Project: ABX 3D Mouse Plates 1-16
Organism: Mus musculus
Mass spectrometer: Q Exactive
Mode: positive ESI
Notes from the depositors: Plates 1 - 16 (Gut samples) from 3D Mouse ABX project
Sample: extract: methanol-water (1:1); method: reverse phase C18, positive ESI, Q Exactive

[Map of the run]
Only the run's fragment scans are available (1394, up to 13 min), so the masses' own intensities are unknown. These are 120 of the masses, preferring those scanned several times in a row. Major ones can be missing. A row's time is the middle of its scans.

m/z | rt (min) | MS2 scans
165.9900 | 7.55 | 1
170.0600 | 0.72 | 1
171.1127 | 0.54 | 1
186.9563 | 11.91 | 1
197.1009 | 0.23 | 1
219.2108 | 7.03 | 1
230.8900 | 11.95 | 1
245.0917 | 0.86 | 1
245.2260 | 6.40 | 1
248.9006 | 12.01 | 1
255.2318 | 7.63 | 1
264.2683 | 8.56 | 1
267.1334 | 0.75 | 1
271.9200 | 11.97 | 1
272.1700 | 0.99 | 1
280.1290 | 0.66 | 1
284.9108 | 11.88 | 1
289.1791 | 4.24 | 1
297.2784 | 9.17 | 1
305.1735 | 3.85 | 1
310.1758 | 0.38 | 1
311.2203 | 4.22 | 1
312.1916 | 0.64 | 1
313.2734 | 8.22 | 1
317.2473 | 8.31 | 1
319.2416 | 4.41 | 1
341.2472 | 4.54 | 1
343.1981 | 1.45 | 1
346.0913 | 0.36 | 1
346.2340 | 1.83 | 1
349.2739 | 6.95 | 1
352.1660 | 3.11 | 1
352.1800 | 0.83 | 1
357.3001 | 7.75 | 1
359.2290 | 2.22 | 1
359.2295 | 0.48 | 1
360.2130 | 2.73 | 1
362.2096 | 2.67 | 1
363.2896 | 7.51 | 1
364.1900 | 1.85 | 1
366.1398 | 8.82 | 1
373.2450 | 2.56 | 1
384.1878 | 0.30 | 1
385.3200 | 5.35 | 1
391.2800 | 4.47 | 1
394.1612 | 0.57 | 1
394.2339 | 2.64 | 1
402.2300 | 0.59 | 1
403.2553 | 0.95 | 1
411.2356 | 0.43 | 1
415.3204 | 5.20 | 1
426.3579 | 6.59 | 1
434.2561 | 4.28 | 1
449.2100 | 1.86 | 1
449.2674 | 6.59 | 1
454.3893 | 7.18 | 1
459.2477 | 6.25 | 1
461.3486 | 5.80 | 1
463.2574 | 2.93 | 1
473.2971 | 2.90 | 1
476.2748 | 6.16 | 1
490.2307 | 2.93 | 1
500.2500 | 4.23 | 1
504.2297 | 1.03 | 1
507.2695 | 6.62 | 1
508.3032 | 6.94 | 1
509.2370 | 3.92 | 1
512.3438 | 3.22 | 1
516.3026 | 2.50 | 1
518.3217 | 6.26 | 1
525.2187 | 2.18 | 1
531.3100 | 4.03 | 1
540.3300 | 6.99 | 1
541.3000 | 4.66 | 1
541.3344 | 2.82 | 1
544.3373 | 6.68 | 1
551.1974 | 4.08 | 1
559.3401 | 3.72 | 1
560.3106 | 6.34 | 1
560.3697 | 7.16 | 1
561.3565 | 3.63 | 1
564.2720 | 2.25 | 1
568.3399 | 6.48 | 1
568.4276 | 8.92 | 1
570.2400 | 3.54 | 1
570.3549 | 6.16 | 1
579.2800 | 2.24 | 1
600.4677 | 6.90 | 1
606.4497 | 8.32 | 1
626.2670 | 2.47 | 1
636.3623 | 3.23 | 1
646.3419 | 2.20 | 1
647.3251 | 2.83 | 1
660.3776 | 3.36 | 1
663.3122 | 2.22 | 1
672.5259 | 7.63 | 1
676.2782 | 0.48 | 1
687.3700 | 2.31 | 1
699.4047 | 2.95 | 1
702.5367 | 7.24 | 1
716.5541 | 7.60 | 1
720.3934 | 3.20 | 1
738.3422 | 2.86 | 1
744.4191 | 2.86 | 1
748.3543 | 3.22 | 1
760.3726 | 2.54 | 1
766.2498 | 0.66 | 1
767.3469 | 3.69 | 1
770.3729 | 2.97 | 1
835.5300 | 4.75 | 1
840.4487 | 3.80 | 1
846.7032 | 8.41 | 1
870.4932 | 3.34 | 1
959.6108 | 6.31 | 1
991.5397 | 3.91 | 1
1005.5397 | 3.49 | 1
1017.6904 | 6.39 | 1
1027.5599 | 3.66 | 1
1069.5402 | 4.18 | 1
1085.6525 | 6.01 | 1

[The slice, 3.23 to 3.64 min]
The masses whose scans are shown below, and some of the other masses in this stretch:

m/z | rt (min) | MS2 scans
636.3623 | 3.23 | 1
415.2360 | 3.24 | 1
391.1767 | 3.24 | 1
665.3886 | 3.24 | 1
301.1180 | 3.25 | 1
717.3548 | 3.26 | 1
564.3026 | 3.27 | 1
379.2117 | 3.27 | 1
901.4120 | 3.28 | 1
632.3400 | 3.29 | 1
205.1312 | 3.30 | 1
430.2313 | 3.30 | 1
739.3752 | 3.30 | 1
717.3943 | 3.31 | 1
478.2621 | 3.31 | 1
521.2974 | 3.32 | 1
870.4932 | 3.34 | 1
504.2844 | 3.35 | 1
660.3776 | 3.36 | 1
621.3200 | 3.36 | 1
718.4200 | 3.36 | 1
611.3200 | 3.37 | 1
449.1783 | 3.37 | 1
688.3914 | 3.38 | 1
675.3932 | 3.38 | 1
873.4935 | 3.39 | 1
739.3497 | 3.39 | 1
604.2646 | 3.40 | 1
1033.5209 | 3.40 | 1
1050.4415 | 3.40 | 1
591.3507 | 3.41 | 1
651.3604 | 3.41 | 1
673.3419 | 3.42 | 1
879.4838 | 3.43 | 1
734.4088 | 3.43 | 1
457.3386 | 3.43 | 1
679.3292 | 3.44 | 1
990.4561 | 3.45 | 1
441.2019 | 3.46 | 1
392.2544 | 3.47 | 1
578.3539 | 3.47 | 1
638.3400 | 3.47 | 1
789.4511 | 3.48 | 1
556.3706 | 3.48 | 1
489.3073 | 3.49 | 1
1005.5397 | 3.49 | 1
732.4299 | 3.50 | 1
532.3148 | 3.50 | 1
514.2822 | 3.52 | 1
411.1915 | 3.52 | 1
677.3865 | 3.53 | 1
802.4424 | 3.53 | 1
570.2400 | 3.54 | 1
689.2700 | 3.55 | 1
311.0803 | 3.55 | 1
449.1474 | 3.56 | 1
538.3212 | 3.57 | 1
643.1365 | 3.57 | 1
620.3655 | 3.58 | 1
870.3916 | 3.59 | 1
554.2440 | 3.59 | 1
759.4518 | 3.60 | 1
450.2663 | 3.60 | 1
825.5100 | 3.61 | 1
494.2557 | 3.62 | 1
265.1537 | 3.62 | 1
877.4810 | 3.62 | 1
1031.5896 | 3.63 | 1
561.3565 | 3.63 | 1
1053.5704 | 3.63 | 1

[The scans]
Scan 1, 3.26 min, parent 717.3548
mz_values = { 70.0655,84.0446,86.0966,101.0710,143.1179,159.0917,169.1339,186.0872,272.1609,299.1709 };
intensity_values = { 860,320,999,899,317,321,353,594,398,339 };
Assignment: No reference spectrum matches. Formula candidates: C32H53N4O14+, score 0.10. Low-mass fragments fit 169.1339 C9H17N2O+, 159.0917 C10H11N2+, 143.1179 C7H15N2O+, 101.0710 C4H9N2O+, 86.0966 C5H12N+, 84.0446 C4H6NO+, 70.0655 C4H8N+. Often a marker: 159.0917 (tryptophan immonium), 86.0966 (leucine or isoleucine immonium), 84.0446 (glutamate or glutamine fragment); isomers are possible.

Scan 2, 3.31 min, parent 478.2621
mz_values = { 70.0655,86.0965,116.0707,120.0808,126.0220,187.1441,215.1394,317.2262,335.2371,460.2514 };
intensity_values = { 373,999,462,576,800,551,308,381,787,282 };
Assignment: Composition C26H40NO5S+; not identified further. (p = 0.96). Likely class: Steroids and steroid derivatives. This scan alone may not settle the call.
Assigned peaks: 460.2514 C26H38NO4S+ (H2O lost) | 335.2371 C24H31O+ | 317.2262 C24H29+ | 126.0220 C2H8NO3S+ | 120.0808 C8H10N+ | 116.0707 C5H10NO2+ | 86.0965 C5H12N+ | 70.0655 C4H8N+
Ranked candidates for C26H43NO7S [M+H-2H2O]+: 11% 7-oxo-taurodeoxycholate, CC(CCC(=O)NCCS(=O)(=O)O)C1CCC2C3C(=O)CC4CC(O)CCC4(C)C3CC(O)C12C | 89% not listed

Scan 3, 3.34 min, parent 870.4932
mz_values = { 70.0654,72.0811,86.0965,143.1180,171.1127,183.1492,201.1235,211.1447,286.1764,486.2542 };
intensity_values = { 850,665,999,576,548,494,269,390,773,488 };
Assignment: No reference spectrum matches. No formula scored well. Low-mass fragments fit 171.1127 C8H15N2O2+, 143.1180 C7H15N2O+, 86.0965 C5H12N+, 72.0811 C4H10N+, 70.0654 C4H8N+. Often a marker: 86.0965 (leucine or isoleucine immonium), 70.0654 (proline immonium); isomers are possible.

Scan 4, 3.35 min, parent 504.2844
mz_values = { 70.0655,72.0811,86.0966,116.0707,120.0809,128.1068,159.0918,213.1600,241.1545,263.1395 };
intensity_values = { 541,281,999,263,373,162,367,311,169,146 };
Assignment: Tentative composition C25H38N5O6+. (p = 0.69).
Assigned peaks: 263.1395 C14H19N2O3+ | 241.1545 C12H21N2O3+ | 213.1600 C11H21N2O2+ | 159.0918 C10H11N2+ | 128.1068 C7H14NO+ | 120.0809 C8H10N+ | 116.0707 C5H10NO2+ | 86.0966 C5H12N+ | 72.0811 C4H10N+ | 70.0655 C4H8N+

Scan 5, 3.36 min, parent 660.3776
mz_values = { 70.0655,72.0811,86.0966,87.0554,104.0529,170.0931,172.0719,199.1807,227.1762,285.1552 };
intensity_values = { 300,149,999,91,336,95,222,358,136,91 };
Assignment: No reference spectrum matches. No formula scored well. Low-mass fragments fit 172.0719 C6H10N3O3+, 87.0554 C3H7N2O+, 86.0966 C5H12N+, 72.0811 C4H10N+, 70.0655 C4H8N+. Often a marker: 86.0966 (leucine or isoleucine immonium), 70.0655 (proline immonium); isomers are possible.

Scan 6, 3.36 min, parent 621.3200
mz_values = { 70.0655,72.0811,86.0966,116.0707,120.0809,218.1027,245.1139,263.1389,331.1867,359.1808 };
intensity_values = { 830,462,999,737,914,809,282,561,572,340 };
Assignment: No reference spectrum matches. No formula scored well. Low-mass fragments fit 120.0809 C8H10N+, 116.0707 C5H10NO2+, 86.0966 C5H12N+, 72.0811 C4H10N+, 70.0655 C4H8N+. Often a marker: 120.0809 (phenylalanine immonium), 86.0966 (leucine or isoleucine immonium), 70.0655 (proline immonium); isomers are possible.

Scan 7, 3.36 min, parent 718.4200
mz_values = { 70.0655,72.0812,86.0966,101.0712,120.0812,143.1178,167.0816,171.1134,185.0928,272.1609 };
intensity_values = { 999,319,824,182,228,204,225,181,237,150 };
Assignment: Tentative composition C30H65NNaO16+. Another ion of the same compound would help confirm this. (p = 0.66).
Assigned peaks: 120.0812 C8H10N+ | 86.0966 C5H12N+ | 72.0812 C4H10N+ | 70.0655 C4H8N+

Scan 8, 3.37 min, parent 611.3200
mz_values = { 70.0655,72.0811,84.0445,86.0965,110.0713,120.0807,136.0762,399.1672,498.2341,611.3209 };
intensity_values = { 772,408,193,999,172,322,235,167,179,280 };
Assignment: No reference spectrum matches. No formula scored well. Low-mass fragments fit 136.0762 C8H10NO+, 120.0807 C8H10N+, 110.0713 C5H8N3+, 86.0965 C5H12N+, 84.0445 C4H6NO+, 72.0811 C4H10N+, 70.0655 C4H8N+. Often a marker: 136.0762 (tyrosine immonium), 120.0807 (phenylalanine immonium), 110.0713 (histidine immonium); isomers are possible.

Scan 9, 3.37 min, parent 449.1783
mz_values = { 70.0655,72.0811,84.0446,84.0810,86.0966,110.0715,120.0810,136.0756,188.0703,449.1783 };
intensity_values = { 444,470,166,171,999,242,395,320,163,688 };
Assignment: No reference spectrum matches. No formula scored well. Low-mass fragments fit 136.0756 C8H10NO+, 120.0810 C8H10N+, 110.0715 C5H8N3+, 86.0966 C5H12N+, 84.0810 C5H10N+, 84.0446 C4H6NO+, 72.0811 C4H10N+, 70.0655 C4H8N+. Often a marker: 136.0756 (tyrosine immonium), 120.0810 (phenylalanine immonium), 110.0715 (histidine immonium); isomers are possible.

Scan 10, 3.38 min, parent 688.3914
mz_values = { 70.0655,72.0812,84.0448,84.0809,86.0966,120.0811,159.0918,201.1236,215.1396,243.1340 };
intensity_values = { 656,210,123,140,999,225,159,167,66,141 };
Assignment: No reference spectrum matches. Formula candidates: C35H54N5O9+, score 0.09. Low-mass fragments fit 159.0918 C10H11N2+, 120.0811 C8H10N+, 86.0966 C5H12N+, 84.0809 C5H10N+, 84.0448 C4H6NO+, 72.0812 C4H10N+, 70.0655 C4H8N+. Often a marker: 159.0918 (tryptophan immonium), 120.0811 (phenylalanine immonium), 86.0966 (leucine or isoleucine immonium); isomers are possible.

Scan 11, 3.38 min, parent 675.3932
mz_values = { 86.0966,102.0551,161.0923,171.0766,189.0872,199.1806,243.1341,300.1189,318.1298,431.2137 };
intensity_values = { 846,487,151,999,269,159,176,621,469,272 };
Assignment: Ion C30H55N6O11+, likely [M+H]+ of C30H54N6O11; structure open. (p = 0.89). Likely class: Carboxylic acids and derivatives.
Assigned peaks: 431.2137 C18H31N4O8+ | 318.1298 C12H20N3O7+ | 300.1189 C12H18N3O6+ | 243.1341 C11H19N2O4+ | 199.1806 C11H23N2O+ | 189.0872 C7H13N2O4+ | 171.0766 C7H11N2O3+ | 161.0923 C6H13N2O3+ | 102.0551 C4H8NO2+ | 86.0966 C5H12N+

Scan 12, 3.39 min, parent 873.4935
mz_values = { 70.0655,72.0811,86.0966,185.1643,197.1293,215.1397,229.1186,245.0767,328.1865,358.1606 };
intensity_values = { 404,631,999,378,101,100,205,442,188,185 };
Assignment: Tentative composition C39H69N8O14+. (p = 0.62).
Assigned peaks: 328.1865 C15H26N3O5+ | 245.0767 C9H13N2O6+ | 229.1186 C10H17N2O4+ | 215.1397 C10H19N2O3+ | 197.1293 C10H17N2O2+ | 185.1643 C10H21N2O+ | 86.0966 C5H12N+ | 72.0811 C4H10N+ | 70.0655 C4H8N+

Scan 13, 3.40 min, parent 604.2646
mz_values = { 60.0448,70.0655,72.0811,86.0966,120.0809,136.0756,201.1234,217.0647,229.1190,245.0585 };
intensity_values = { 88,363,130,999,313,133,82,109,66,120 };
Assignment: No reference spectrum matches. Formula candidates: C33H38N3O8+, score 0.10. Low-mass fragments fit 136.0756 C8H10NO+, 120.0809 C8H10N+, 86.0966 C5H12N+, 72.0811 C4H10N+, 70.0655 C4H8N+, 60.0448 C2H6NO+. Often a marker: 120.0809 (phenylalanine immonium), 86.0966 (leucine or isoleucine immonium), 70.0655 (proline immonium); isomers are possible.

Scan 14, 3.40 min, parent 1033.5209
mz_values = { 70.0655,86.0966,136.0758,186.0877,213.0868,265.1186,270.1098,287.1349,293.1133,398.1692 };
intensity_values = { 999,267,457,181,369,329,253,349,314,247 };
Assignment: Ion C47H73N10O16+, likely [M+H]+ of C47H72N10O16; structure open. (p = 0.86).
Assigned peaks: 398.1692 C17H20N9O3+ | 293.1133 C14H17N2O5+ | 270.1098 C12H12N7O+ | 265.1186 C13H17N2O4+ | 213.0868 C9H13N2O4+ | 186.0877 C7H12N3O3+ | 136.0758 C8H10NO+ | 86.0966 C5H12N+ | 70.0655 C4H8N+

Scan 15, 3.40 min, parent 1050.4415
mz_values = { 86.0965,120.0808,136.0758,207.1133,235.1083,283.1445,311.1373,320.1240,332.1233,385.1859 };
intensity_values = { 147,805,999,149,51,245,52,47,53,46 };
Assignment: Tentative composition C49H64N9O17+. (p = 0.59).
Assigned peaks: 320.1240 C15H18N3O5+ | 311.1373 C14H15N8O+ | 283.1445 C17H19N2O2+ | 235.1083 C12H15N2O3+ | 207.1133 C11H15N2O2+ | 136.0758 C8H10NO+ | 120.0808 C8H10N+ | 86.0965 C5H12N+

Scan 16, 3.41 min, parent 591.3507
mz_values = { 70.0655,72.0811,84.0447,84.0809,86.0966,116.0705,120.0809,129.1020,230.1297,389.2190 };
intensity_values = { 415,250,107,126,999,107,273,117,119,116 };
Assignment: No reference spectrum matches. No formula scored well. Low-mass fragments fit 120.0809 C8H10N+, 116.0705 C5H10NO2+, 86.0966 C5H12N+, 84.0809 C5H10N+, 84.0447 C4H6NO+, 72.0811 C4H10N+, 70.0655 C4H8N+. Often a marker: 120.0809 (phenylalanine immonium), 86.0966 (leucine or isoleucine immonium), 70.0655 (proline immonium); isomers are possible.

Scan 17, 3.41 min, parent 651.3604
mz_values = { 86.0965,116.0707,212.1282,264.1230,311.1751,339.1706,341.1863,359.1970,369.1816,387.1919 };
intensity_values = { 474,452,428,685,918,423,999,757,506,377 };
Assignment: Tentative composition C32H51N4O10+. (p = 0.64).
Assigned peaks: 387.1919 C21H27N2O5+ | 369.1816 C21H25N2O4+ | 359.1970 C20H27N2O4+ | 341.1863 C20H25N2O3+ | 339.1706 C20H23N2O3+ | 311.1751 C19H23N2O2+ | 264.1230 C14H18NO4+ | 212.1282 C11H18NO3+ | 116.0707 C5H10NO2+ | 86.0965 C5H12N+

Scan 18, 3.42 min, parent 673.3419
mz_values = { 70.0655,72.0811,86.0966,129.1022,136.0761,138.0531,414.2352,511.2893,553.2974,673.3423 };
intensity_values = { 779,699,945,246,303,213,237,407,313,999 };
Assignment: Tentative composition C32H50N4NaO10+. (p = 0.71).
Assigned peaks: 673.3423 C32H50N4NaO10+ precursor | 511.2893 C26H40N4NaO5+ | 138.0531 C5H9NNaO2+ | 136.0761 C8H10NO+ | 129.1022 C6H13N2O+ | 86.0966 C5H12N+ | 72.0811 C4H10N+ | 70.0655 C4H8N+

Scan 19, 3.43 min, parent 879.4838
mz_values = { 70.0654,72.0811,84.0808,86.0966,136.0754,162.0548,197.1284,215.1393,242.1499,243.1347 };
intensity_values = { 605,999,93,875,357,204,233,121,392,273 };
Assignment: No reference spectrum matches. No formula scored well. Low-mass fragments fit 86.0966 C5H12N+, 84.0808 C5H10N+, 72.0811 C4H10N+, 70.0654 C4H8N+. Often a marker: 86.0966 (leucine or isoleucine immonium), 70.0654 (proline immonium); isomers are possible.

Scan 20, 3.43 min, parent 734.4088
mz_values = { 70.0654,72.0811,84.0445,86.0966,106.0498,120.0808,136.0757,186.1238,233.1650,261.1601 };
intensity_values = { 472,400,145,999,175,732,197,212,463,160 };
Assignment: Tentative composition C35H56N7O10+. (p = 0.69).
Assigned peaks: 261.1601 C15H21N2O2+ | 233.1650 C14H21N2O+ | 186.1238 C8H16N3O2+ | 136.0757 C8H10NO+ | 120.0808 C8H10N+ | 106.0498 C3H8NO3+ | 86.0966 C5H12N+ | 84.0445 C4H6NO+ | 72.0811 C4H10N+ | 70.0654 C4H8N+

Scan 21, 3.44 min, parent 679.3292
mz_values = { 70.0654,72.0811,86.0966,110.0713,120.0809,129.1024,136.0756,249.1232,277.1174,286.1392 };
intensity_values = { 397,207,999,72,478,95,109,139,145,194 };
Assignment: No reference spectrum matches. No formula scored well. Low-mass fragments fit 136.0756 C8H10NO+, 129.1024 C6H13N2O+, 120.0809 C8H10N+, 110.0713 C5H8N3+, 86.0966 C5H12N+, 72.0811 C4H10N+, 70.0654 C4H8N+. Often a marker: 120.0809 (phenylalanine immonium), 86.0966 (leucine or isoleucine immonium), 70.0654 (proline immonium); isomers are possible.

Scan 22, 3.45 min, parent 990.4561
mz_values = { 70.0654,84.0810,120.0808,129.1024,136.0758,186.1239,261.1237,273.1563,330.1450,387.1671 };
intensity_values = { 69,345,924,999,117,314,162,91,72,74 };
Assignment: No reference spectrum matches. No formula scored well. Low-mass fragments fit 136.0758 C8H10NO+, 129.1024 C6H13N2O+, 120.0808 C8H10N+, 84.0810 C5H10N+, 70.0654 C4H8N+. Often a marker: 120.0808 (phenylalanine immonium), 84.0810 (lysine or pipecolate immonium); isomers are possible.

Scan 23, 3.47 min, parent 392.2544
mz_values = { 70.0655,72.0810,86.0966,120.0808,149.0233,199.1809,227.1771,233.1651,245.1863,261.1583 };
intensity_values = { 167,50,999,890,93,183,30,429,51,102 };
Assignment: Ion C21H34N3O4+, likely [M+H]+ of C21H33N3O4; structure open. (p = 1.00). Likely class: Polypeptides.
Assigned peaks: 245.1863 C12H25N2O3+ | 233.1651 C14H21N2O+ | 199.1809 C11H23N2O+ | 149.0233 C8H5O3+ | 120.0808 C8H10N+ | 86.0966 C5H12N+ | 72.0810 C4H10N+ | 70.0655 C4H8N+
Ranked candidates for C21H33N3O4 [M+H]+: 9% Ile-Phe-Ile, CCC(C)C(N)C(=O)NC(Cc1ccccc1)C(=O)NC(C(=O)O)C(C)CC | 7% Leu-Phe-Ile, CCC(C)C(NC(=O)C(Cc1ccccc1)NC(=O)C(N)CC(C)C)C(=O)O | 5% Leu-Phe-Leu, CC(C)CC(N)C(=O)NC(Cc1ccccc1)C(=O)NC(CC(C)C)C(=O)O | 3% Ile-Phe-Leu, CCC(C)C(N)C(=O)NC(Cc1ccccc1)C(=O)NC(CC(C)C)C(=O)O | 76% not listed

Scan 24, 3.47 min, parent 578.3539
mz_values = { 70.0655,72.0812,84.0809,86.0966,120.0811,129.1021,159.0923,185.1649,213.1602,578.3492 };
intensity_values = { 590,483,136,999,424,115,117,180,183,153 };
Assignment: Ion C27H49N5NaO7+, likely [M+Na]+ of C27H49N5O7; structure open. (p = 0.89). Likely class: Polypeptides. Another ion of the same compound would help confirm this.
Assigned peaks: 578.3492 C27H49N5NaO7+ precursor | 213.1602 C11H21N2O2+ | 185.1649 C10H21N2O+ | 159.0923 C10H11N2+ | 129.1021 C6H13N2O+ | 120.0811 C8H10N+ | 86.0966 C5H12N+ | 84.0809 C5H10N+ | 72.0812 C4H10N+ | 70.0655 C4H8N+

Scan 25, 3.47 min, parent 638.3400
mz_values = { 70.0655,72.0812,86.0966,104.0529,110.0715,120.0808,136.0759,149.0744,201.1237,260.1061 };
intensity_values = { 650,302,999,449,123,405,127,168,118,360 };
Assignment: Tentative composition C30H48N5O10+. Another ion of the same compound would help confirm this. (p = 0.52).
Assigned peaks: 260.1061 C16H12N4+• | 201.1237 C9H17N2O3+ | 136.0759 C8H10NO+ | 120.0808 C8H10N+ | 110.0715 C5H8N3+ | 86.0966 C5H12N+ | 72.0812 C4H10N+ | 70.0655 C4H8N+

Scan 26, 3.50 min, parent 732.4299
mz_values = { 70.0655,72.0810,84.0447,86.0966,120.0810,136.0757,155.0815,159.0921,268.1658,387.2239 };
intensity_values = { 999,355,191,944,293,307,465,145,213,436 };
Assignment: Ion C36H58N7O9+, likely [M+H]+ of C36H57N7O9; structure open. This scan alone may not settle the call. (p = 0.87).
Assigned peaks: 387.2239 C17H31N4O6+ | 268.1658 C13H22N3O3+ | 159.0921 C10H11N2+ | 155.0815 C7H11N2O2+ | 136.0757 C8H10NO+ | 120.0810 C8H10N+ | 86.0966 C5H12N+ | 84.0447 C4H6NO+ | 72.0810 C4H10N+ | 70.0655 C4H8N+

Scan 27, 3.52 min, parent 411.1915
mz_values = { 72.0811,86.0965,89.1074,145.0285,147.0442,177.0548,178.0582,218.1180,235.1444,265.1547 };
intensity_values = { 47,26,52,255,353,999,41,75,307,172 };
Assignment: [M+H]+ of C23H26N2O5, probably COc1cc(C=CC(=O)NCCCCNC(=O)C=Cc2ccc(O)cc2)ccc1O. (p = 0.71). Likely class: Cinnamic acids and derivatives.
Assigned peaks: 265.1547 C14H21N2O3+ | 235.1444 C13H19N2O2+ (piece *NCCCCNC(=O)C=Cc1ccc(O)cc1) | 218.1180 C13H16NO2+ (piece *CCCCNC(=O)C=Cc1ccc(O)cc1) | 177.0548 C10H9O3+ feruloyl acylium | 147.0442 C9H7O2+ coumaroyl acylium | 145.0285 C9H5O2+ | 89.1074 C4H13N2+ | 72.0811 C4H10N+
Ranked candidates for C23H26N2O5 [M+H]+: 71% COc1cc(C=CC(=O)NCCCCNC(=O)C=Cc2ccc(O)cc2)ccc1O | 4% Coumaroyl feruloylputrescine, COc1cc(C=CC(=O)N(CCCCN)C(=O)C=Cc2ccc(O)cc2)ccc1O | 25% not listed

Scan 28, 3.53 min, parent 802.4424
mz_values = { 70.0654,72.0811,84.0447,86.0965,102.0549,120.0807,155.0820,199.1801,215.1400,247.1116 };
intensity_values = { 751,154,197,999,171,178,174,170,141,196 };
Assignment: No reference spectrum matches. No formula scored well. Low-mass fragments fit 155.0820 C7H11N2O2+, 120.0807 C8H10N+, 102.0549 C4H8NO2+, 86.0965 C5H12N+, 84.0447 C4H6NO+, 72.0811 C4H10N+, 70.0654 C4H8N+. Often a marker: 120.0807 (phenylalanine immonium), 86.0965 (leucine or isoleucine immonium), 84.0447 (glutamate or glutamine fragment); isomers are possible.

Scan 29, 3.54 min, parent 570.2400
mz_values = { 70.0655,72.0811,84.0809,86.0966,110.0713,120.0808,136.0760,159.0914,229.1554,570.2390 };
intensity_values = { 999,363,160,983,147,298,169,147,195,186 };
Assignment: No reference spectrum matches. No formula scored well. Low-mass fragments fit 159.0914 C10H11N2+, 136.0760 C8H10NO+, 120.0808 C8H10N+, 110.0713 C5H8N3+, 86.0966 C5H12N+, 84.0809 C5H10N+, 72.0811 C4H10N+, 70.0655 C4H8N+. Often a marker: 136.0760 (tyrosine immonium), 120.0808 (phenylalanine immonium), 84.0809 (lysine or pipecolate immonium); isomers are possible.

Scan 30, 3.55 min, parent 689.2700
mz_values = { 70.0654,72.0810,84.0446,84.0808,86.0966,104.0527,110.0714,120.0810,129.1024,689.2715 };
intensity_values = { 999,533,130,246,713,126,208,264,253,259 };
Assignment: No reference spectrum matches. No formula scored well. Low-mass fragments fit 129.1024 C6H13N2O+, 120.0810 C8H10N+, 110.0714 C5H8N3+, 86.0966 C5H12N+, 84.0808 C5H10N+, 84.0446 C4H6NO+, 72.0810 C4H10N+, 70.0654 C4H8N+. Often a marker: 120.0810 (phenylalanine immonium), 110.0714 (histidine immonium), 86.0966 (leucine or isoleucine immonium); isomers are possible.

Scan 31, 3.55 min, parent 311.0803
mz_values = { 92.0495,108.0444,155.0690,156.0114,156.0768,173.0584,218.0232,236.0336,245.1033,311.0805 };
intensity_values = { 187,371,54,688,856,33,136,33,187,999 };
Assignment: Neutral formula C12H14N4O4S ([M+H]+); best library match Sulfadimethoxine, SMILES COc1cc(NS(=O)(=O)c2ccc(N)cc2)nc(OC)n1. Could also be Sulfadoxine (COc1ncnc(NS(=O)(=O)c2ccc(N)cc2)c1OC). Compound class: Benzene and substituted derivatives.
Assigned peaks: 311.0805 C12H15N4O4S+ precursor | 245.1033 C12H13N4O2+ (H2O2S lost) | 218.0232 C6H8N3O4S+ (C6H7N lost) | 156.0768 C6H10N3O2+ | 156.0114 C6H6NO2S+ | 108.0444 C6H6NO+ | 92.0495 C6H6N+

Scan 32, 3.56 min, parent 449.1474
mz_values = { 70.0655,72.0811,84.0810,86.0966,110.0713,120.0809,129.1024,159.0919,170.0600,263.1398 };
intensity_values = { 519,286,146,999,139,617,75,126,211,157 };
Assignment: Comes out with scan 27, and together they fit one molecule, C23H26N2O5, as [M+H]+ there and [M+K]+ here. Going by this scan only: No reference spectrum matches. Formula candidates: C21H26N2O7P+, score 0.55. Top candidate: [M+H]+ of C21H25N2O7P. Under C21H26N2O7P+: fragment formulas: 170.0600 C11H8NO+, 159.0919 C10H11N2+, 129.1024 C6H13N2O+, 120.0809 C8H10N+, 86.0966 C5H12N+, 84.0810 C5H10N+, 72.0811 C4H10N+, 70.0655 C4H8N+.

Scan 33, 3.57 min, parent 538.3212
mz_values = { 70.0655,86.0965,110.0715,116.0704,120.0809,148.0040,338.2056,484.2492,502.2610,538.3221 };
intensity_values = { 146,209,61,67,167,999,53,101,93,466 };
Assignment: Ion C24H45N5NaO7+, likely [M+Na]+ of C24H45N5O7; structure open. Another ion of the same compound would help confirm this. (p = 0.81).
Assigned peaks: 538.3221 C24H45N5NaO7+ precursor | 338.2056 C15H29N3NaO4+ | 120.0809 C8H10N+ | 116.0704 C5H10NO2+ | 110.0715 C5H8N3+ | 86.0965 C5H12N+ | 70.0655 C4H8N+

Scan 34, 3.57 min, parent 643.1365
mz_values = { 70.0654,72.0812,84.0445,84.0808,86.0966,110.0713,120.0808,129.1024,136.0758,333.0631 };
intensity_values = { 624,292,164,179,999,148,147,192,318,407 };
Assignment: Appears at about the same time as scan 31, and together they fit one molecule, C12H14N4O4S, as [M+H]+ there and [2M+Na]+ here. [2M+Na]+ of C12H14N4O4S, probably Sulfadimethoxine, COc1cc(NS(=O)(=O)c2ccc(N)cc2)nc(OC)n1. (p = 0.74). Likely class: Benzene and substituted derivatives. Another ion of the same compound would help confirm this.
Assigned peaks: 136.0758 C8H10NO+ | 129.1024 C6H13N2O+ | 120.0808 C8H10N+ | 110.0713 C5H8N3+ | 86.0966 C5H12N+ | 84.0808 C5H10N+ | 84.0445 C4H6NO+ | 72.0812 C4H10N+ | 70.0654 C4H8N+

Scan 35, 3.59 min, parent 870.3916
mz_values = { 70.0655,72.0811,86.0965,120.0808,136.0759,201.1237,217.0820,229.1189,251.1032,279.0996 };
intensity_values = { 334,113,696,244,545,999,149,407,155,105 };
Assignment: Tentative composition C38H60N7O14S+. (p = 0.65).
Assigned peaks: 279.0996 C14H11N6O+ | 217.0820 C8H13N2O5+ | 201.1237 C9H17N2O3+ | 136.0759 C8H10NO+ | 120.0808 C8H10N+ | 86.0965 C5H12N+ | 72.0811 C4H10N+ | 70.0655 C4H8N+

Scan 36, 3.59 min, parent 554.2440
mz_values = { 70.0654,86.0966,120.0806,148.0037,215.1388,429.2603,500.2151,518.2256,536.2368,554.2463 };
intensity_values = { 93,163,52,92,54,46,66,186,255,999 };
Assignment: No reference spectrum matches. No formula scored well. Low-mass fragments fit 120.0806 C8H10N+, 86.0966 C5H12N+, 70.0654 C4H8N+. Often a marker: 120.0806 (phenylalanine immonium), 86.0966 (leucine or isoleucine immonium), 70.0654 (proline immonium); isomers are possible.

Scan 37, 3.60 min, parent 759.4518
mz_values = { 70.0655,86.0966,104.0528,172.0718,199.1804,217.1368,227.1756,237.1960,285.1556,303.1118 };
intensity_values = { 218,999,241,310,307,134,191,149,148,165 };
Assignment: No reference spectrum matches. No formula scored well. Low-mass fragments fit 172.0718 C6H10N3O3+, 86.0966 C5H12N+, 70.0655 C4H8N+. Often a marker: 86.0966 (leucine or isoleucine immonium), 70.0655 (proline immonium); isomers are possible.

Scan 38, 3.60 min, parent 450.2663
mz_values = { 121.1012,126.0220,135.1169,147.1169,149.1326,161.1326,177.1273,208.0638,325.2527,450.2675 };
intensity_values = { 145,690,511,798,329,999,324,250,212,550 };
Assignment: [M+H-2H2O]+ of C25H43NO6S; a weak lead is CC(CC(=O)NCCS(=O)(=O)O)C1CCC2C3C(O)CC4CC(O)CCC4(C)C3CCC12C or something close to it. (p = 0.68). Likely class: Steroids and steroid derivatives.
Assigned peaks: 450.2675 C25H40NO4S+ precursor | 325.2527 C23H33O+ | 208.0638 C7H14NO4S+ | 177.1273 C12H17O+ | 161.1326 C12H17+ | 149.1326 C11H17+ | 147.1169 C11H15+ | 135.1169 C10H15+ | 126.0220 C2H8NO3S+ | 121.1012 C9H13+

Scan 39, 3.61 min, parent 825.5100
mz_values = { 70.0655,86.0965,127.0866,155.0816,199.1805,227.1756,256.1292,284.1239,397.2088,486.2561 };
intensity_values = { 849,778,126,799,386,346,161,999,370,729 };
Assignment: Tentative composition C39H69N8O11+. (p = 0.77).
Assigned peaks: 486.2561 C21H36N5O8+ | 284.1239 C12H18N3O5+ | 256.1292 C11H18N3O4+ | 227.1756 C12H23N2O2+ | 199.1805 C11H23N2O+ | 155.0816 C7H11N2O2+ | 127.0866 C6H11N2O+ | 86.0965 C5H12N+ | 70.0655 C4H8N+

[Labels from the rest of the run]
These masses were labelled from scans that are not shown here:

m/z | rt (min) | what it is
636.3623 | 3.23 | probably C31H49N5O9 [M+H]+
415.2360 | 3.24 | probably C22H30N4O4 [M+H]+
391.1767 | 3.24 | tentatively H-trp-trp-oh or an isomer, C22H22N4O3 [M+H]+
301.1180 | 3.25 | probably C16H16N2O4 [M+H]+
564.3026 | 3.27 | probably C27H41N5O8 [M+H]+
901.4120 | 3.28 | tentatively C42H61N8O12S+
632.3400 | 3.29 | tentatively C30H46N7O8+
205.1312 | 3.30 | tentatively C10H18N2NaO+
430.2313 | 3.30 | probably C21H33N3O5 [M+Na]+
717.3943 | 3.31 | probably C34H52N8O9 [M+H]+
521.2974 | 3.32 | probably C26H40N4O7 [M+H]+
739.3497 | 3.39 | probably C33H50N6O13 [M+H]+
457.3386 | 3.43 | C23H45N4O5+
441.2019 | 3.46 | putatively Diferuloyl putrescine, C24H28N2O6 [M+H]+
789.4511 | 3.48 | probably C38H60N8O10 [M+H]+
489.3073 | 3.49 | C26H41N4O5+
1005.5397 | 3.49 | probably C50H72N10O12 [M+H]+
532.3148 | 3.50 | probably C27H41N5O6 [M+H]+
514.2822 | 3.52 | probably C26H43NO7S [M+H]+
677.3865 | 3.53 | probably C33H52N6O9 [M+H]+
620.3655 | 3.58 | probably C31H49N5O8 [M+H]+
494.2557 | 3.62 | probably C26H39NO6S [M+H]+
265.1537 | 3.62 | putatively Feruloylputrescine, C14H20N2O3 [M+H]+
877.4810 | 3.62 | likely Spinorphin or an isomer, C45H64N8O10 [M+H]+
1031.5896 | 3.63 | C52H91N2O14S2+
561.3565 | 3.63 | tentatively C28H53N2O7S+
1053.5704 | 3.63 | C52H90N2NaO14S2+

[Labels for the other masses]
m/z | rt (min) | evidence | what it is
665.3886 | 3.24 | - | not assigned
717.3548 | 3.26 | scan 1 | not assigned
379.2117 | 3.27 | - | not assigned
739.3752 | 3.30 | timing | probably [M+Na]+ of the molecule that gives 717.3943 (C34H52N8O9)
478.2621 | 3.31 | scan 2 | probably C26H40NO5S+
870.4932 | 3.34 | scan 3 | not assigned
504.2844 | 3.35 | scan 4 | tentatively C25H38N5O6+
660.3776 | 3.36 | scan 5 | not assigned
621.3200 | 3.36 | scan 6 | not assigned
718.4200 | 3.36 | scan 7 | tentatively C30H65NNaO16+
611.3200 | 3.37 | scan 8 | not assigned
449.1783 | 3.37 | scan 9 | not assigned
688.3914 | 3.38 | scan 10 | not assigned
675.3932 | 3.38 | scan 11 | probably C30H54N6O11 [M+H]+
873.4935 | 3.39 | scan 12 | tentatively C39H69N8O14+
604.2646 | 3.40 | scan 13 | not assigned
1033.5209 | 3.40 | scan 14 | probably C47H72N10O16 [M+H]+
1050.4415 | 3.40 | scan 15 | tentatively C49H64N9O17+
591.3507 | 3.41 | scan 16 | not assigned
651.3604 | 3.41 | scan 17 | tentatively C32H51N4O10+
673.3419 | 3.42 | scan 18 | tentatively C32H50N4NaO10+
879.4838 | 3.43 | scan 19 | not assigned
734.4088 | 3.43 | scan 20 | tentatively C35H56N7O10+
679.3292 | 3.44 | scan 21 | not assigned
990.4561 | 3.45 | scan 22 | not assigned
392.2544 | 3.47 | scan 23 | probably C21H33N3O4 [M+H]+
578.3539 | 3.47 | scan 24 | probably C27H49N5O7 [M+Na]+
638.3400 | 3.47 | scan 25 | tentatively C30H48N5O10+
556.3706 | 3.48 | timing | probably [M+H]+ of the molecule that gives 578.3539 (C27H49N5O7)
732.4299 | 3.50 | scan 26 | probably C36H57N7O9 [M+H]+
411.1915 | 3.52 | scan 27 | likely COc1cc(C=CC(=O)NCCCCNC(=O)C=Cc2ccc(O)cc2)ccc1O, C23H26N2O5 [M+H]+
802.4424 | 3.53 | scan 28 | not assigned
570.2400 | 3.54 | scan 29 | not assigned
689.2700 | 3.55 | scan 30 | not assigned
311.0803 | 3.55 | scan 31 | putatively Sulfadimethoxine or an isomer, C12H14N4O4S [M+H]+, often an added standard
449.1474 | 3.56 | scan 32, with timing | probably [M+K]+ of the molecule that gives 411.1915 (C23H26N2O5)
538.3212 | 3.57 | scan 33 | probably C24H45N5O7 [M+Na]+
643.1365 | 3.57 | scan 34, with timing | probably [2M+Na]+ of the molecule that gives 311.0803 (putatively Sulfadimethoxine or an isomer), often an added standard
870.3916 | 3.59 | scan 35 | tentatively C38H60N7O14S+
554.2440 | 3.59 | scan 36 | not assigned
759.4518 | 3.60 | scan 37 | not assigned
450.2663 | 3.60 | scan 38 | tentatively CC(CC(=O)NCCS(=O)(=O)O)C1CCC2C3C(O)CC4CC(O)CCC4(C)C3CCC12C or an isomer, C25H43NO6S [M+H-2H2O]+
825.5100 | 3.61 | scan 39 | tentatively C39H69N8O11+

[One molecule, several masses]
- At 3.31 min, 2 masses probably come from one molecule, C34H52N8O9: 717.3943 [M+H]+ and 739.3752 [M+Na]+.
- At 3.47 min, 2 masses probably come from one molecule, C27H49N5O7: 578.3539 [M+Na]+ and 556.3706 [M+H]+.
- At 3.52 min, 2 masses probably come from one molecule, likely COc1cc(C=CC(=O)NCCCCNC(=O)C=Cc2ccc(O)cc2)ccc1O (C23H26N2O5): 411.1915 [M+H]+ and 449.1474 [M+K]+.
- At 3.55 min, 2 masses probably come from one molecule, putatively Sulfadimethoxine or an isomer (C12H14N4O4S), often an added standard: 311.0803 [M+H]+ and 643.1365 [2M+Na]+.